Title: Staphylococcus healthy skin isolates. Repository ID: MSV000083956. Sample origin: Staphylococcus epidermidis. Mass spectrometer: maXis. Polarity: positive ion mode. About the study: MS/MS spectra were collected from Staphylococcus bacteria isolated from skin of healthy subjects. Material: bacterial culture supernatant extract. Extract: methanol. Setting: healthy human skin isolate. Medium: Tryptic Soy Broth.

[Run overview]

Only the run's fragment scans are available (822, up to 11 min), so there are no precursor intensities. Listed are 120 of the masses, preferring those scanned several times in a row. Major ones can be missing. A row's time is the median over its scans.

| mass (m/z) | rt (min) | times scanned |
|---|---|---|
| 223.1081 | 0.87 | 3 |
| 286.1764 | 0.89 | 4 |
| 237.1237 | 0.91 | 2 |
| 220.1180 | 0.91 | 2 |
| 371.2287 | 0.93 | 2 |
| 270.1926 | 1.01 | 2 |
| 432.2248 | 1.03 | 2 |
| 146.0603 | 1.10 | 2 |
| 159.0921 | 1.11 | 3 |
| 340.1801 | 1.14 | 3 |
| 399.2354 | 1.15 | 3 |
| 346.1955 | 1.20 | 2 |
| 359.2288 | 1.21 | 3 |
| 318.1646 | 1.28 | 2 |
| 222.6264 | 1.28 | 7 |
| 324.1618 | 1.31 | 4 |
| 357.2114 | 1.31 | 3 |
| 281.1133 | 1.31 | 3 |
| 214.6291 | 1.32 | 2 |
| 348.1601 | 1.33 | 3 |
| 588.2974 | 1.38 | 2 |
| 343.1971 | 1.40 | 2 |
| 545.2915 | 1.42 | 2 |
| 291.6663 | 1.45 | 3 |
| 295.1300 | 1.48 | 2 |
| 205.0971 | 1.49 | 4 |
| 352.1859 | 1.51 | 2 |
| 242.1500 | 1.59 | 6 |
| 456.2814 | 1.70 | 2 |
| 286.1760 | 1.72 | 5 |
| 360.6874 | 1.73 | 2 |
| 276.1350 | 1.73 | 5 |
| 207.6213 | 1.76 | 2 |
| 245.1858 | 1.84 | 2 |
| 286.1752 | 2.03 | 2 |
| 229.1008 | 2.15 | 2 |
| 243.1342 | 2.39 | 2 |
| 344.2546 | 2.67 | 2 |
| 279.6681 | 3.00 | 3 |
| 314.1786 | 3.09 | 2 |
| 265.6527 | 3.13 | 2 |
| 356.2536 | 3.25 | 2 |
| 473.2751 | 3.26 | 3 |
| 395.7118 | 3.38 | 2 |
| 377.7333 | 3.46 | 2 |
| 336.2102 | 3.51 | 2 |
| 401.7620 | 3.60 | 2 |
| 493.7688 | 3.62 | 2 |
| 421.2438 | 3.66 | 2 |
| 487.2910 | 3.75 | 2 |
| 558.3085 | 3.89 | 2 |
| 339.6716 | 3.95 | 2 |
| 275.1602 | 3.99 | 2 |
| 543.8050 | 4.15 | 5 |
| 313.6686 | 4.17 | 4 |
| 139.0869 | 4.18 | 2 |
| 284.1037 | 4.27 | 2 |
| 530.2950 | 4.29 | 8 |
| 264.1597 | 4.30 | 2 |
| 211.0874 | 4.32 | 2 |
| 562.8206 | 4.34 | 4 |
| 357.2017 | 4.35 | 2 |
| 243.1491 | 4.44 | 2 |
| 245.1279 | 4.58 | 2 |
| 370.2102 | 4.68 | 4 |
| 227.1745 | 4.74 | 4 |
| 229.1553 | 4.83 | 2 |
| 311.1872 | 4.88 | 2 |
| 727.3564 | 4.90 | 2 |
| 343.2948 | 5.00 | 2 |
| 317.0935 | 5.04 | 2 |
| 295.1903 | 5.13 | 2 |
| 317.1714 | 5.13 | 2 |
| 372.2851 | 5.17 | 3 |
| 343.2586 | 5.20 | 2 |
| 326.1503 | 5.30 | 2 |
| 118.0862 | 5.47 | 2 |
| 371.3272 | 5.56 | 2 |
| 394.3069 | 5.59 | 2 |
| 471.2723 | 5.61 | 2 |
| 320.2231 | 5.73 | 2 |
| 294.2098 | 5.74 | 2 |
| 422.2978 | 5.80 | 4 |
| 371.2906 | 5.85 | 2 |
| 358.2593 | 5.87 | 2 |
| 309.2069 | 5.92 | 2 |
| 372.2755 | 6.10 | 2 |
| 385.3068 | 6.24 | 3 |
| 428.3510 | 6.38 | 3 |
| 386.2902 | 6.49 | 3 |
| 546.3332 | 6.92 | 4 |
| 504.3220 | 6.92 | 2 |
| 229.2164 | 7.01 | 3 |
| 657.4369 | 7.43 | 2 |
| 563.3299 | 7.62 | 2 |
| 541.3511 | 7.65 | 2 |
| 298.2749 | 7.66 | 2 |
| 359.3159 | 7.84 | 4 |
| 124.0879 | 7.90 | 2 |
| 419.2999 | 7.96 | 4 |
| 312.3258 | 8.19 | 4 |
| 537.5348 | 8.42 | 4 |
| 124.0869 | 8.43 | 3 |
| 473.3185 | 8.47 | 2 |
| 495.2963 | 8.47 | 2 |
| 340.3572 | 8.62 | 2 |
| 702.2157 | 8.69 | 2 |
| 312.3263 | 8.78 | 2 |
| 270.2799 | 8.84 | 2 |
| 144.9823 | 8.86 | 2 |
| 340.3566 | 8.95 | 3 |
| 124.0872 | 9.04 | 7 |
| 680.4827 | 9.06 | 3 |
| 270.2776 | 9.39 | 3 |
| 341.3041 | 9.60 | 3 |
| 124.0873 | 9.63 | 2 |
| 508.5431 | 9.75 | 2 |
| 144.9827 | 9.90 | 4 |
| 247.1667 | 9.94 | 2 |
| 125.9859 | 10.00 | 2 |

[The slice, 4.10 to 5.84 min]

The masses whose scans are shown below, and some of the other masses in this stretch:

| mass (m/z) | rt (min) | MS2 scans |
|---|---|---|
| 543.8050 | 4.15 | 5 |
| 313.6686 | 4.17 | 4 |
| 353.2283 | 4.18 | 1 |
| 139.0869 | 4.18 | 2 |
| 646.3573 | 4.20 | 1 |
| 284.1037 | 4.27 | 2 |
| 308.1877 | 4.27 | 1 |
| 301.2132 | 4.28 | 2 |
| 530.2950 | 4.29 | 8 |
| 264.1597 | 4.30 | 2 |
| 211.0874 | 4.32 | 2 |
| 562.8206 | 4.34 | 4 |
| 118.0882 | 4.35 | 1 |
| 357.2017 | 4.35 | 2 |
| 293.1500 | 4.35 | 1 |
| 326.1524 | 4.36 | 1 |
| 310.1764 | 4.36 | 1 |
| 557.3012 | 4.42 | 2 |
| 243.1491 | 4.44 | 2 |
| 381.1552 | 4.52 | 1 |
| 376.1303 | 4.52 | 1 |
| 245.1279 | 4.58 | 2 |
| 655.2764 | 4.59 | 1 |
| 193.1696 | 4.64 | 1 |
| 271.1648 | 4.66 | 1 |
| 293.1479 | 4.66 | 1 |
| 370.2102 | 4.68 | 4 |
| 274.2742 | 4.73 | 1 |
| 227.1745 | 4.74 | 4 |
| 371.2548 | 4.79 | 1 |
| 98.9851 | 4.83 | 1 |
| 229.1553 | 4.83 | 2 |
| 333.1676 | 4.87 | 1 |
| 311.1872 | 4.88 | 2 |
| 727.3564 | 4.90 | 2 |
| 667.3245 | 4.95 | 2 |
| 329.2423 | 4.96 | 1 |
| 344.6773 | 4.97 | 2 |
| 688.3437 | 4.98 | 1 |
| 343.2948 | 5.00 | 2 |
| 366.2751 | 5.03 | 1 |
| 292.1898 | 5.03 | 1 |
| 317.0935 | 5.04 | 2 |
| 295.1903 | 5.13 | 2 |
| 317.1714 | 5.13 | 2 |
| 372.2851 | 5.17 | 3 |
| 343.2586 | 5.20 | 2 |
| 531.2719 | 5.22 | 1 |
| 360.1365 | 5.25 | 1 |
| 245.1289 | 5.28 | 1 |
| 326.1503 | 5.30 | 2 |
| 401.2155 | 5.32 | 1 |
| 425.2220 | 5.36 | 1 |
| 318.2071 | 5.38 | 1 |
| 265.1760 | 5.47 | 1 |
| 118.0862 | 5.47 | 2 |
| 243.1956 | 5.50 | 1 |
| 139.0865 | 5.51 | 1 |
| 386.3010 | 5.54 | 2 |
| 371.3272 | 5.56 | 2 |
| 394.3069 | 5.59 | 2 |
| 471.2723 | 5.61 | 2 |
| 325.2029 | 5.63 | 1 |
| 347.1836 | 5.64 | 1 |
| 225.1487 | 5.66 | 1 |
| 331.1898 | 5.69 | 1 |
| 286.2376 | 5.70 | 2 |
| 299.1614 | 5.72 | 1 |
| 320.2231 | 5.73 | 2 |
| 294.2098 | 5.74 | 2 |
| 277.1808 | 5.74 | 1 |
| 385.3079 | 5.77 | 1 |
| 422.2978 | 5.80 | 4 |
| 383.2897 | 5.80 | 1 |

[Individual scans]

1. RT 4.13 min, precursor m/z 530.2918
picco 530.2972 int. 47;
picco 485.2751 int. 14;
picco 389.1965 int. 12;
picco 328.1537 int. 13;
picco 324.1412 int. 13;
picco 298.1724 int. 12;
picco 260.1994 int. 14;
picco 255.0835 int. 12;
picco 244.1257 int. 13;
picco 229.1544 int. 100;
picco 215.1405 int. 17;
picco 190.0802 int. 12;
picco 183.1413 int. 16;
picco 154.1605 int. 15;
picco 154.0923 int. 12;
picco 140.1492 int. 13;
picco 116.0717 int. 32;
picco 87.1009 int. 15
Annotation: Neutral losses: CH3NO to 485.2751. Fragments with one fitting formula: 154.1605 C10H20N+, 116.0717 C5H10NO2+.

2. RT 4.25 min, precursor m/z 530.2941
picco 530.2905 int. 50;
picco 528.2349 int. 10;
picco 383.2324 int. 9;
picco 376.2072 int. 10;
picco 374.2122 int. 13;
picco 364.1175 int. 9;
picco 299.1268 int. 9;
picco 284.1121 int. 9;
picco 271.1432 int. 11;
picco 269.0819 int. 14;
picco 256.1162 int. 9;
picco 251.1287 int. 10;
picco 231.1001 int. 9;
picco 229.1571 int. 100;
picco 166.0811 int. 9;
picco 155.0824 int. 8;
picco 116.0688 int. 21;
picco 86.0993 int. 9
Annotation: Fragments with one fitting formula: 116.0688 C5H10NO2+.

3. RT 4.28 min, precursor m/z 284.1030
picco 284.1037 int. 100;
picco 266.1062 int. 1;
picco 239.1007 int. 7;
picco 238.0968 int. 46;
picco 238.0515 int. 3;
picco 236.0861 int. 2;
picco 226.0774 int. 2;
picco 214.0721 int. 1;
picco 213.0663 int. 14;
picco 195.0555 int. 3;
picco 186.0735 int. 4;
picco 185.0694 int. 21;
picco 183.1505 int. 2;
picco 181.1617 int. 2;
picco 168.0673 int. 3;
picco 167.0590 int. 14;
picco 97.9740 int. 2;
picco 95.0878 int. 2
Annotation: Likely formula C15H13N3O3 ([M+H]+, ion C15H14N3O3+).
Candidates for C15H13N3O3 [M+H]+, with the chance of each:
- 2-(9H-pyrido[3,4-b]indole-3-carbonylamino)propanoic acid, CC(NC(=O)c1cc2c(cn1)[nH]c1ccccc12)C(=O)O: 0.29
- CC(NC(=O)c1nccc2c1[nH]c1ccccc12)C(=O)O (in silico): 0.15
- not listed: 0.56
Annotated peaks:
- m/z 284.1037 precursor
- m/z 238.0968 C14H12N3O+ (CH2O2 lost)
- m/z 238.0515 C14H8NO3+ (CH6N2 lost)
- m/z 213.0663 C12H9N2O2+ (C3H5NO lost)
- m/z 195.0555 C12H7N2O+ (C3H7NO2 lost)
- m/z 185.0694 C11H9N2O+ (C4H5NO2 lost)
- m/z 167.0590 C11H7N2+

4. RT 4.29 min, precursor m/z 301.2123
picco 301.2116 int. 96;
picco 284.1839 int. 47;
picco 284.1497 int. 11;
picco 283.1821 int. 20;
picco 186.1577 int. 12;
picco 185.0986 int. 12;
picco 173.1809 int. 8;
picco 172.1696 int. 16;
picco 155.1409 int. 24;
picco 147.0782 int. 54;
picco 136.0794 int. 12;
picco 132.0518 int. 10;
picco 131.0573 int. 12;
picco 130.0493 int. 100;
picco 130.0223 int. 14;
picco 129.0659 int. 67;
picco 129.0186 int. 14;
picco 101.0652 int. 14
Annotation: Likely formula C15H28N2O4 ([M+H]+, ion C15H29N2O4+). Likely class: Carboxylic acids and derivatives.
Annotated peaks:
- m/z 301.2116 precursor
- m/z 284.1839 C15H26NO4+ (NH3 lost)
- m/z 172.1696 C10H22NO+
- m/z 130.0493 C5H8NO3+
- m/z 129.0659 C5H9N2O2+
- m/z 129.0186 C5H5O4+

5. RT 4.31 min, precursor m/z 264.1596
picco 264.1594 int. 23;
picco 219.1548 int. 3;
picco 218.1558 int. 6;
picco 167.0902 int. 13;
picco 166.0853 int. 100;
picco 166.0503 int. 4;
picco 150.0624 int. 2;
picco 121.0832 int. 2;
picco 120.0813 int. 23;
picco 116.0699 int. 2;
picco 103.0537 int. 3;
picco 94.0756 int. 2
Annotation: Tentatively Phe-C6:0, CCCCCC(=O)NC(Cc1ccccc1)C(=O)O (C15H21NO3, [M+H]+). Likely class: Carboxylic acids and derivatives.
Candidates for C15H21NO3 [M+H]+, with the chance of each:
- Phe-C6:0, CCCCCC(=O)NC(Cc1ccccc1)C(=O)O: 0.64
- 2-(4-methylpentanoylamino)-3-phenylpropanoic acid, CC(C)CCC(=O)NC(Cc1ccccc1)C(=O)O: 0.07
- not listed: 0.29
Annotated peaks:
- m/z 264.1594 precursor
- m/z 218.1558 C14H20NO+ (CH2O2 lost)
- m/z 166.0853 C9H12NO2+ (C6H10O lost)
- m/z 120.0813 C8H10N+

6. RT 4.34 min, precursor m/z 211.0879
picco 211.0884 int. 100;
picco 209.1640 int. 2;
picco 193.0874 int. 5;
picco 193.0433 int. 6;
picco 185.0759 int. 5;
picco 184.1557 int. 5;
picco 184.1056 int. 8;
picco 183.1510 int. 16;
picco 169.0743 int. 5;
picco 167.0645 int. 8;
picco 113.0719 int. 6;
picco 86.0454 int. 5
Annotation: Composition C13H11N2O+; not identified further. A better scan would help confirm this.

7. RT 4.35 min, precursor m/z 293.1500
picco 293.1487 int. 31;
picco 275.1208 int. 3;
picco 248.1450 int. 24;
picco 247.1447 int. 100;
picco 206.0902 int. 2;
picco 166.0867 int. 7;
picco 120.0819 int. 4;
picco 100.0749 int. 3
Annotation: Ion formula probably C15H21N2O4+.
Annotated peaks:
- m/z 293.1487 precursor
- m/z 247.1447 C14H19N2O2+ (CH2O2 lost)
- m/z 166.0867 C9H12NO2+
- m/z 120.0819 C8H10N+

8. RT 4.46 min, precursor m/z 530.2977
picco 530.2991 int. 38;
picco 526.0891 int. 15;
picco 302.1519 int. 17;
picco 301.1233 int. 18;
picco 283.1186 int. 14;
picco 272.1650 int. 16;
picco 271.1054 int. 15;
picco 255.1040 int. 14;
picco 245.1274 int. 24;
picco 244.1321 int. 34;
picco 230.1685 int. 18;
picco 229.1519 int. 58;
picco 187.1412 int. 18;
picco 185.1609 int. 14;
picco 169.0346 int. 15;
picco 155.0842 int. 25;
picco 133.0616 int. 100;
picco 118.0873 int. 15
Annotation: Fragments with one fitting formula: 118.0873 C5H12NO2+.

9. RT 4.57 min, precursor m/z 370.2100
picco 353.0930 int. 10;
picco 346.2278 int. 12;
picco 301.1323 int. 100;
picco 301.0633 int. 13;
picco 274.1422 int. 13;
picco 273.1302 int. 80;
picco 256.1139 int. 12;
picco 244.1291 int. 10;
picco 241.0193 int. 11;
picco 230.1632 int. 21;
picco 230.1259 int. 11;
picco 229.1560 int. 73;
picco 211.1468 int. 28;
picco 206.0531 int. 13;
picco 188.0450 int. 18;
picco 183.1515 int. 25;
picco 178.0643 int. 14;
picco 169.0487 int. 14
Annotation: Tentative formulas, best first: C21H28N3O3+ 0.12.

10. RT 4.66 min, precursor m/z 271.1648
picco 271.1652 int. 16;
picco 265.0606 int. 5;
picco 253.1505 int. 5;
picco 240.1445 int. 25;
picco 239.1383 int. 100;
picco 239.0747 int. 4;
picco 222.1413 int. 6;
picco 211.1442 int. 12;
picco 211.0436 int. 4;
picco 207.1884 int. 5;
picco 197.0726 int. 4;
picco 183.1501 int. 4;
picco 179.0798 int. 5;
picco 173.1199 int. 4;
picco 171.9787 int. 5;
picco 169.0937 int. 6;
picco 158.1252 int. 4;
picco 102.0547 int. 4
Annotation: Neutral losses: CH4O to 239.1383, C2H4O2 to 211.1442. Tentative formulas, best first: C13H23N2O4+ 0.76. The first would be C13H22N2O4 as [M+H]+. Assuming C13H23N2O4+: assigned product ions: 239.1383 C12H19N2O3+, 211.1442 C11H19N2O2+, 183.1501 C10H19N2O+, 102.0547 C4H8NO2+.

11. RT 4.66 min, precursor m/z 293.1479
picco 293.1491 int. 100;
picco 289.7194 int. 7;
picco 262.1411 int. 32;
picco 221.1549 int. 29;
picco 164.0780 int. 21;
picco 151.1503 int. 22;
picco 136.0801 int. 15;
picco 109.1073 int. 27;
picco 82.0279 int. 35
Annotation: Tentative formulas, best first: C15H21N2O4+ 0.14.

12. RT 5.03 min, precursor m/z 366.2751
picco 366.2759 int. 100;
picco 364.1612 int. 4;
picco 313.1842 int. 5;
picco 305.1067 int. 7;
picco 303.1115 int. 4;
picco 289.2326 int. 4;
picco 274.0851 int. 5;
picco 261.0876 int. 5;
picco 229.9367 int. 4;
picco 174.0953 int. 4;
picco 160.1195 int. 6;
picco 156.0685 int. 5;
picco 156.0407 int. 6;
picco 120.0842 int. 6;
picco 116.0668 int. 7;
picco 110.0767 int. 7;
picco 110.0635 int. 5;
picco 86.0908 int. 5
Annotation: Ion formula probably C20H36N3O3+. A better scan would help confirm this.

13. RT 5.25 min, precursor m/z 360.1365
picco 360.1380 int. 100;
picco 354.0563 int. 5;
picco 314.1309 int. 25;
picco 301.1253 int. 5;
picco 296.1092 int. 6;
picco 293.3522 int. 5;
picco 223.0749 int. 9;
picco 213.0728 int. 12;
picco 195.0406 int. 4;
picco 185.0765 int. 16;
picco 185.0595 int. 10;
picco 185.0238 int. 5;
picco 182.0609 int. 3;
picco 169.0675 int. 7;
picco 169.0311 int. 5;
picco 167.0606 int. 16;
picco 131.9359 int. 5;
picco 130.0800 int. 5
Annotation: Tentatively O=C(NC(Cc1ccccc1)C(=O)O)c1nccc2c1[nH]c1ccccc12 (C21H17N3O3, [M+H]+). Likely class: Carboxylic acids and derivatives. A better scan would help confirm this.
Candidates for C21H17N3O3 [M+H]+, with the chance of each:
- O=C(NC(Cc1ccccc1)C(=O)O)c1nccc2c1[nH]c1ccccc12: 0.65
- O=C(NC(Cc1ccccc1)C(=O)O)c1cc2c(cn1)[nH]c1ccccc12: 0.05
- not listed: 0.30
Annotated peaks:
- m/z 360.1380 precursor
- m/z 314.1309 C20H16N3O+ (CH2O2 lost)
- m/z 223.0749 C15H11O2+
- m/z 185.0595 C12H9O2+
- m/z 182.0609 C12H8NO+
- m/z 167.0606 C11H7N2+

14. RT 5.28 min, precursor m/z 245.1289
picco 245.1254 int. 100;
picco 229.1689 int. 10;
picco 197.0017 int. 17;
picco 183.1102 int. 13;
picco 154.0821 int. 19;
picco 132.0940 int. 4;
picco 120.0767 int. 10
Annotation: Ion formula probably C14H17N2O2+. A better scan would help confirm this.

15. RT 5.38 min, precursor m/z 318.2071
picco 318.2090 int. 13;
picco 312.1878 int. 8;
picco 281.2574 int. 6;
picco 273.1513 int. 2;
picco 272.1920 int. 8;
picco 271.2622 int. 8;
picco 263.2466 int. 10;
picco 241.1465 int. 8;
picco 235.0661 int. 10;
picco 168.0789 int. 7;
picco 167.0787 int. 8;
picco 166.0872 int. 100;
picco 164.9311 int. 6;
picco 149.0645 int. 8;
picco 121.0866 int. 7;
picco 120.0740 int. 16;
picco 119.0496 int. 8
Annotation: Composition C19H28NO3+; not identified further. Likely class: Carboxylic acids and derivatives. A better scan would help confirm this.
Annotated peaks:
- m/z 318.2090 precursor
- m/z 168.0789 C12H10N+
- m/z 166.0872 C9H12NO2+
- m/z 121.0866 C5H13O3+
- m/z 119.0496 C8H7O+

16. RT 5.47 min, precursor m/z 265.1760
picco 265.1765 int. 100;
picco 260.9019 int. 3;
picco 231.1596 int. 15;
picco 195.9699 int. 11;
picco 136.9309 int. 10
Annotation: Ion formula probably C14H26NaO3+. This ion alone may not settle the call.

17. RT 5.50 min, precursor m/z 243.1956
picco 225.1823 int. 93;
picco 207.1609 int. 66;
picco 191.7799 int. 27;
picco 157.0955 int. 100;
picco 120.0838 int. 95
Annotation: Ion formula probably C14H27O3+. A better scan would help confirm this.

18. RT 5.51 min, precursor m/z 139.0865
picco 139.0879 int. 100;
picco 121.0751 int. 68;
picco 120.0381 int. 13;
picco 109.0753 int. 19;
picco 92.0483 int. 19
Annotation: Ion formula probably C7H11N2O+.
Annotated peaks:
- m/z 139.0879 precursor
- m/z 121.0751 C7H9N2+ (H2O lost)
- m/z 109.0753 C6H9N2+ (CH2O lost)
- m/z 92.0483 C6H6N+ (CH5NO lost)

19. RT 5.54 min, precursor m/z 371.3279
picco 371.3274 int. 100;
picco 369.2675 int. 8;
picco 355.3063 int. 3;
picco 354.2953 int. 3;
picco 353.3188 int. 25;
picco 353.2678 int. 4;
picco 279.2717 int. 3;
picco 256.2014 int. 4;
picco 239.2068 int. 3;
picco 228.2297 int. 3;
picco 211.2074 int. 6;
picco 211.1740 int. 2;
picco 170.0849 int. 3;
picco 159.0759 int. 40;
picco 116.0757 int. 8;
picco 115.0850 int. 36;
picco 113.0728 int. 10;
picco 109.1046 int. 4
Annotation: Ion formula probably C21H43N2O3+. A better scan would help confirm this.
Annotated peaks:
- m/z 371.3274 precursor
- m/z 353.3188 C21H41N2O2+ (H2O lost)
- m/z 228.2297 C14H30NO+
- m/z 211.2074 C14H27O+
- m/z 159.0759 C6H11N2O3+
- m/z 115.0850 C5H11N2O+

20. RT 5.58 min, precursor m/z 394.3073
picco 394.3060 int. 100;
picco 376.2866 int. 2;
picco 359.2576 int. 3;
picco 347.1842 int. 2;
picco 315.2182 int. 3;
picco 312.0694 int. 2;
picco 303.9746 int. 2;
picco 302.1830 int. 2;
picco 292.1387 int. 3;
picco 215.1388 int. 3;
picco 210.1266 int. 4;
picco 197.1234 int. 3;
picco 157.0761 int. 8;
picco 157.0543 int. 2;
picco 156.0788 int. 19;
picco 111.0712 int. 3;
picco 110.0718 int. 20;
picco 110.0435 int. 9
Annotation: Ion formula probably C22H40N3O3+. A better scan would help confirm this.
Candidates for C22H39N3O3 [M+H]+, with the chance of each:
- C16:0 N-Acyl Histidine, CCCCCCCCCCCCCCCC(=O)NC(Cc1cnc[nH]1)C(=O)O: 0.11
- not listed: 0.89
Annotated peaks:
- m/z 394.3060 precursor
- m/z 215.1388 C10H19N2O3+
- m/z 210.1266 C15H16N+
- m/z 157.0761 C10H9N2+
- m/z 156.0788 C11H10N+
- m/z 110.0718 C5H8N3+

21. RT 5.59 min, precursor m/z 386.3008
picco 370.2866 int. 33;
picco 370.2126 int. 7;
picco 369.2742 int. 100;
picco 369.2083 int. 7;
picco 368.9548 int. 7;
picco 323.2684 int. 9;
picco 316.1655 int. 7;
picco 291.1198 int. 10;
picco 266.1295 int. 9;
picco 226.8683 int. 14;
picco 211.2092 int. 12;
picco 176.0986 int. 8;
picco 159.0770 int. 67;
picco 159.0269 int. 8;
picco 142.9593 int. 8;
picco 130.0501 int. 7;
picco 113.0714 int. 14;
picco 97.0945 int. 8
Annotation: Likely formula C20H39N3O4 ([M+H]+, ion C20H40N3O4+). Likely class: Carboxylic acids and derivatives.
Annotated peaks:
- m/z 369.2742 C20H37N2O4+ (NH3 lost)
- m/z 323.2684 C19H35N2O2+ (CH5NO2 lost)
- m/z 159.0770 C6H11N2O3+
- m/z 130.0501 C5H8NO3+
- m/z 113.0714 C5H9N2O+

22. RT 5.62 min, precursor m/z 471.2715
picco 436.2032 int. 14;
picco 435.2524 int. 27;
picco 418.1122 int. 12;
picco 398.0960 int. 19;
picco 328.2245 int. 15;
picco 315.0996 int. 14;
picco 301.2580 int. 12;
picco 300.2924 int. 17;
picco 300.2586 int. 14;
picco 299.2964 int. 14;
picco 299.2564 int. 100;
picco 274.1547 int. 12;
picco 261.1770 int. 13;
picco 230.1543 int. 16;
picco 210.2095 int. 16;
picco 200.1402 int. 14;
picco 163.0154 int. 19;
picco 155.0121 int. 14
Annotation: Likely the lipid LPG 15:0 (C21H43O9P, [M+H]+).
Annotated peaks:
- m/z 435.2524 C21H40O7P+ (2 H2O lost)
- m/z 299.2964 C19H39O2+
- m/z 299.2564 C18H35O3+
- m/z 163.0154 C5H8O4P+

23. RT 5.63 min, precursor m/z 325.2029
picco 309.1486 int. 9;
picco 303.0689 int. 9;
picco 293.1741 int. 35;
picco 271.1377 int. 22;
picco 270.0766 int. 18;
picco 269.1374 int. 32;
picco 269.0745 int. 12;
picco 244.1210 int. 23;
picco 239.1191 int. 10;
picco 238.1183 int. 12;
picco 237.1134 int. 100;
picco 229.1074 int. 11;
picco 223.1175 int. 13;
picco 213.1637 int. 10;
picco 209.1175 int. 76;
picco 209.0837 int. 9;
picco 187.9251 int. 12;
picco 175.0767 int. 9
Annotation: Likely formula C18H28O5 ([M+H]+, ion C18H29O5+). A better scan would help confirm this.
Annotated peaks:
- m/z 293.1741 C17H25O4+ (CH4O lost)
- m/z 269.1374 C14H21O5+ (C4H8 lost)
- m/z 237.1134 C13H17O4+ (C5H12O lost)
- m/z 229.1074 C11H17O5+ (C7H12 lost)
- m/z 213.1637 C16H21+
- m/z 209.1175 C12H17O3+
- m/z 175.0767 C11H11O2+

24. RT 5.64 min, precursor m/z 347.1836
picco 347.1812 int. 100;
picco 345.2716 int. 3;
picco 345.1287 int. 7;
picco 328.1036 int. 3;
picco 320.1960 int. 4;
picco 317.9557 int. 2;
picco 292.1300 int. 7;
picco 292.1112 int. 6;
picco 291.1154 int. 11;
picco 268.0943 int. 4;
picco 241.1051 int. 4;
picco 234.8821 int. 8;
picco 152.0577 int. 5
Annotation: Appears at about the same time as scan 23, and together they fit one molecule, C18H28O5, as [M+H]+ there and [M+Na]+ here. That would make the ion C18H28NaO5+.

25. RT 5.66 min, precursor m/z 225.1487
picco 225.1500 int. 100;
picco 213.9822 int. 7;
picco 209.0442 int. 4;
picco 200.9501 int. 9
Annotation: Ion formula probably C13H21O3+. A better scan would help confirm this.

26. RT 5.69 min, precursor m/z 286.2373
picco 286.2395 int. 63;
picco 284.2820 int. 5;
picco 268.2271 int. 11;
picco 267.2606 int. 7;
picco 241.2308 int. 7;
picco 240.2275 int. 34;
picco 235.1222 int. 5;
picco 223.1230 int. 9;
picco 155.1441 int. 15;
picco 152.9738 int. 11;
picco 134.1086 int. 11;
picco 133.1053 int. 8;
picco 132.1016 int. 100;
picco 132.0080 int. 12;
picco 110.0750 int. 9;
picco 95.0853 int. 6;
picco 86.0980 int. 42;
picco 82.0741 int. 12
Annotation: Likely formula C16H31NO3 ([M+H]+, ion C16H32NO3+). A better scan would help confirm this.
Candidates for C16H31NO3 [M+H]+, with the chance of each:
- 2-(decanoylamino)hexanoic acid, CCCCCCCCCC(=O)NC(CCCC)C(=O)O: 0.23
- Leu-C10:0, CCCCCCCCCC(=O)NC(CC(C)C)C(=O)O: 0.10
- 2-(decanoylamino)-3-methylpentanoic acid, CCCCCCCCCC(=O)NC(C(=O)O)C(C)CC (in silico): 0.03
- not listed: 0.64
Annotated peaks:
- m/z 286.2395 precursor
- m/z 268.2271 C16H30NO2+ (H2O lost)
- m/z 155.1441 C10H19O+
- m/z 132.1016 C6H14NO2+
- m/z 95.0853 C7H11+
- m/z 86.0980 C5H12N+

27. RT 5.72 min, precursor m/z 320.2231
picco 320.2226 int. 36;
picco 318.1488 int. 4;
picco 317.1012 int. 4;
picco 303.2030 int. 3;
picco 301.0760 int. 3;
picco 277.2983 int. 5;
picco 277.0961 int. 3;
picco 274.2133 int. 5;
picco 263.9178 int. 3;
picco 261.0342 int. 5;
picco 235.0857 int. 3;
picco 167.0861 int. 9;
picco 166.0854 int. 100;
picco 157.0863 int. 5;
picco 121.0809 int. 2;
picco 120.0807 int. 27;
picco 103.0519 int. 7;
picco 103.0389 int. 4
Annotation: Likely Phe-C10:0, CCCCCCCCCC(=O)NC(Cc1ccccc1)C(=O)O (C19H29NO3, [M+H]+). Likely class: Carboxylic acids and derivatives.
Candidates for C19H29NO3 [M+H]+, with the chance of each:
- Phe-C10:0, CCCCCCCCCC(=O)NC(Cc1ccccc1)C(=O)O: 0.75
- not listed: 0.25
Annotated peaks:
- m/z 320.2226 precursor
- m/z 274.2133 C18H28NO+ (CH2O2 lost)
- m/z 166.0854 C9H12NO2+ (piece *NC(Cc1ccccc1)C(=O)O)
- m/z 157.0863 C8H13O3+
- m/z 120.0807 C8H10N+ phenylalanine immonium

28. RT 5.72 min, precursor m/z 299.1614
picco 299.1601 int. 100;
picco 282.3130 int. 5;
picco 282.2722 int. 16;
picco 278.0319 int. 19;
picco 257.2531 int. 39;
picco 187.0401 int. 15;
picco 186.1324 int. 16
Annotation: Composition C17H24NaO3+; not identified further. This ion alone may not settle the call.

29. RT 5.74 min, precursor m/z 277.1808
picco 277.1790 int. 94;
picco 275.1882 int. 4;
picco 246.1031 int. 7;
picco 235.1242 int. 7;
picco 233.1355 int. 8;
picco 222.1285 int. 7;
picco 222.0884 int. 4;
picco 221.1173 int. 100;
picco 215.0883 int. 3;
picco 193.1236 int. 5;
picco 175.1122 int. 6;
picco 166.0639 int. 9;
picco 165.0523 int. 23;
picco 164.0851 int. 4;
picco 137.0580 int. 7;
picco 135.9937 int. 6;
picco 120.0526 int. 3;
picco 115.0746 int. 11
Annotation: Ion formula probably C17H25O3+. A better scan would help confirm this.
Annotated peaks:
- m/z 277.1790 precursor
- m/z 221.1173 C13H17O3+ (C4H8 lost)
- m/z 193.1236 C12H17O2+ (C5H8O lost)
- m/z 175.1122 C12H15O+
- m/z 137.0580 C8H9O2+
- m/z 115.0746 C6H11O2+

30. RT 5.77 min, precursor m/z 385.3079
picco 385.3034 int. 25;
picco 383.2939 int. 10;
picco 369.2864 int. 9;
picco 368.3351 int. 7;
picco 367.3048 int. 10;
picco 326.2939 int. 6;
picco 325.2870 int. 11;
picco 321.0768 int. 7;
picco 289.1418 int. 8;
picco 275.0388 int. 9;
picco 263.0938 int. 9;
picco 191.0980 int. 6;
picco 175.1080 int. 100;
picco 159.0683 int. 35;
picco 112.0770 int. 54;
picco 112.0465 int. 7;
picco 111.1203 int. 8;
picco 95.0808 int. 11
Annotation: Ion formula probably C21H41N2O4+. A better scan would help confirm this.
Annotated peaks:
- m/z 385.3034 precursor
- m/z 325.2870 C19H37N2O2+ (C2H4O2 lost)
- m/z 175.1080 C7H15N2O3+
- m/z 112.0770 C6H10NO+

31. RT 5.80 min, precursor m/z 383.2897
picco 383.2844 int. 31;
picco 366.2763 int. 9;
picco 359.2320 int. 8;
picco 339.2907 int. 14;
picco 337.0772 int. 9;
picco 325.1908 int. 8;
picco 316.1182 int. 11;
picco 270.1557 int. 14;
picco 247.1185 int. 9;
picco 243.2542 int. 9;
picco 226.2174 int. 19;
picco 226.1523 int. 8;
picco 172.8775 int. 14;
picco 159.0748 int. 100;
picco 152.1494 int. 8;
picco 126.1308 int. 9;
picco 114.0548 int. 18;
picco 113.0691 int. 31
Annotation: Ion formula probably C21H39N2O4+. A better scan would help confirm this.
Annotated peaks:
- m/z 226.2174 C14H28NO+
- m/z 159.0748 C6H11N2O3+
- m/z 114.0548 C5H8NO2+
- m/z 113.0691 C5H9N2O+

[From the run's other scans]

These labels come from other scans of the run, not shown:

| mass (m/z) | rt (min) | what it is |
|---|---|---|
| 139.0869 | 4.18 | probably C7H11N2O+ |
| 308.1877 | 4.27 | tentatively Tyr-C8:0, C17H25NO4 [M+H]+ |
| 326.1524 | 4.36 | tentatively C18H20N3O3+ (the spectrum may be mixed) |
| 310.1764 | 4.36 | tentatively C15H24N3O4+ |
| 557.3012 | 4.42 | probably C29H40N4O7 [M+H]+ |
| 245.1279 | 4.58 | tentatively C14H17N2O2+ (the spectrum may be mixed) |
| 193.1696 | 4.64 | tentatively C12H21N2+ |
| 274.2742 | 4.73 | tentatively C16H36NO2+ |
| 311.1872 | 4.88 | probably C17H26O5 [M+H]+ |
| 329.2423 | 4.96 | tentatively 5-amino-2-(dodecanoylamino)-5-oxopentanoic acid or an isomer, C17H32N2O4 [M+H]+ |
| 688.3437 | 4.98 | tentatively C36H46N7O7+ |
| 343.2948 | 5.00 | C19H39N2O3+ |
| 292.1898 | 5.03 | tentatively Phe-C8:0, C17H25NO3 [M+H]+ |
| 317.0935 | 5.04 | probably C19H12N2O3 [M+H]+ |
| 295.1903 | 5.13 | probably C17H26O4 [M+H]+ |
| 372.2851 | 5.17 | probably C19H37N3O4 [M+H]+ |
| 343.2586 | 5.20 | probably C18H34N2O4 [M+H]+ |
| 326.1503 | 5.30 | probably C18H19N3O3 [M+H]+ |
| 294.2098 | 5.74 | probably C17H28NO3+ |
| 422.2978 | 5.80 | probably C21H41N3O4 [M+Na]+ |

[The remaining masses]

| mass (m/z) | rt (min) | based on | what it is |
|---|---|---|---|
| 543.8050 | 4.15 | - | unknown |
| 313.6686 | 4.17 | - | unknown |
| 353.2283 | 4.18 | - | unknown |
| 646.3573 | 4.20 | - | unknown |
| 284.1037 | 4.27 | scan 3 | probably C15H13N3O3 [M+H]+ |
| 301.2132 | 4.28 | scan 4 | probably C15H28N2O4 [M+H]+ |
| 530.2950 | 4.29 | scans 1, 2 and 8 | unknown |
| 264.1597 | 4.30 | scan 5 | tentatively Phe-C6:0, C15H21NO3 [M+H]+ |
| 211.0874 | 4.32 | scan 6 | probably C13H11N2O+ |
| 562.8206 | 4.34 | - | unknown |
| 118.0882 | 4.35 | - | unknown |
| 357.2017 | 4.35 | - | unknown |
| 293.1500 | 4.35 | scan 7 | tentatively C15H21N2O4+ |
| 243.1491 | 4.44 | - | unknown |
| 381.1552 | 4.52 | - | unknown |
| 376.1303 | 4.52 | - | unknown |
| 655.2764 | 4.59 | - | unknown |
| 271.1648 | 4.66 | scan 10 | unknown |
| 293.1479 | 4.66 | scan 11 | unknown |
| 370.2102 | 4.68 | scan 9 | unknown |
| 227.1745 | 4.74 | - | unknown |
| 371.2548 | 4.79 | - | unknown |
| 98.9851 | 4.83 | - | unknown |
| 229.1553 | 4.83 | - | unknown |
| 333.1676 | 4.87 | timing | probably [M+Na]+ of the molecule that gives 311.1872 (C17H26O5) |
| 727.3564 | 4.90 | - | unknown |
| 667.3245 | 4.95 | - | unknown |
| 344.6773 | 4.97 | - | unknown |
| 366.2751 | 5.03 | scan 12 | tentatively C20H36N3O3+ |
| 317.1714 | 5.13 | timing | probably [M+Na]+ of the molecule that gives 295.1903 (C17H26O4) |
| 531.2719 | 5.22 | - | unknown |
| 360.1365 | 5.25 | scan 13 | tentatively O=C(NC(Cc1ccccc1)C(=O)O)c1nccc2c1[nH]c1ccccc12, C21H17N3O3 [M+H]+ |
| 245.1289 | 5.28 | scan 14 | tentatively C14H17N2O2+ |
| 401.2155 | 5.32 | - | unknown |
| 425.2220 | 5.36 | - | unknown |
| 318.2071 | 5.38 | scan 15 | probably C19H28NO3+ |
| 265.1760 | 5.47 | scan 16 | tentatively C14H26NaO3+ |
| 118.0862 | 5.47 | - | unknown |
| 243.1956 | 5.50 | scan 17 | tentatively C14H27O3+ |
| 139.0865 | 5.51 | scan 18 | tentatively C7H11N2O+ |
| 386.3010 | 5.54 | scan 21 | probably C20H39N3O4 [M+H]+ |
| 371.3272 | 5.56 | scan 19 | tentatively C21H43N2O3+ |
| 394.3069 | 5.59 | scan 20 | tentatively C22H40N3O3+ |
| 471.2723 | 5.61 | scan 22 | likely LPG 15:0, C21H43O9P [M+H]+ |
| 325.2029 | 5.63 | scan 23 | probably C18H28O5 [M+H]+ |
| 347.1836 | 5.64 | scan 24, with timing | probably [M+Na]+ of the molecule that gives 325.2029 (C18H28O5) |
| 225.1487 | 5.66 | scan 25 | tentatively C13H21O3+ |
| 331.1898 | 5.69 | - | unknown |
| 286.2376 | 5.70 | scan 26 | probably C16H31NO3 [M+H]+ |
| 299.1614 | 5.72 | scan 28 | probably C17H24NaO3+ |
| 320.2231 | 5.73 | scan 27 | likely Phe-C10:0, C19H29NO3 [M+H]+ |
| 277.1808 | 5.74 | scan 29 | tentatively C17H25O3+ |
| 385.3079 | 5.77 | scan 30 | tentatively C21H41N2O4+ |
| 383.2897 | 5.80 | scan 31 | tentatively C21H39N2O4+ |

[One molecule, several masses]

- At 4.88 min, 2 masses probably come from one molecule, C17H26O5: 311.1872 [M+H]+ and 333.1676 [M+Na]+.
- At 5.13 min, 2 masses probably come from one molecule, C17H26O4: 295.1903 [M+H]+ and 317.1714 [M+Na]+.
- At 5.63 min, 2 masses probably come from one molecule, C18H28O5: 325.2029 [M+H]+ and 347.1836 [M+Na]+.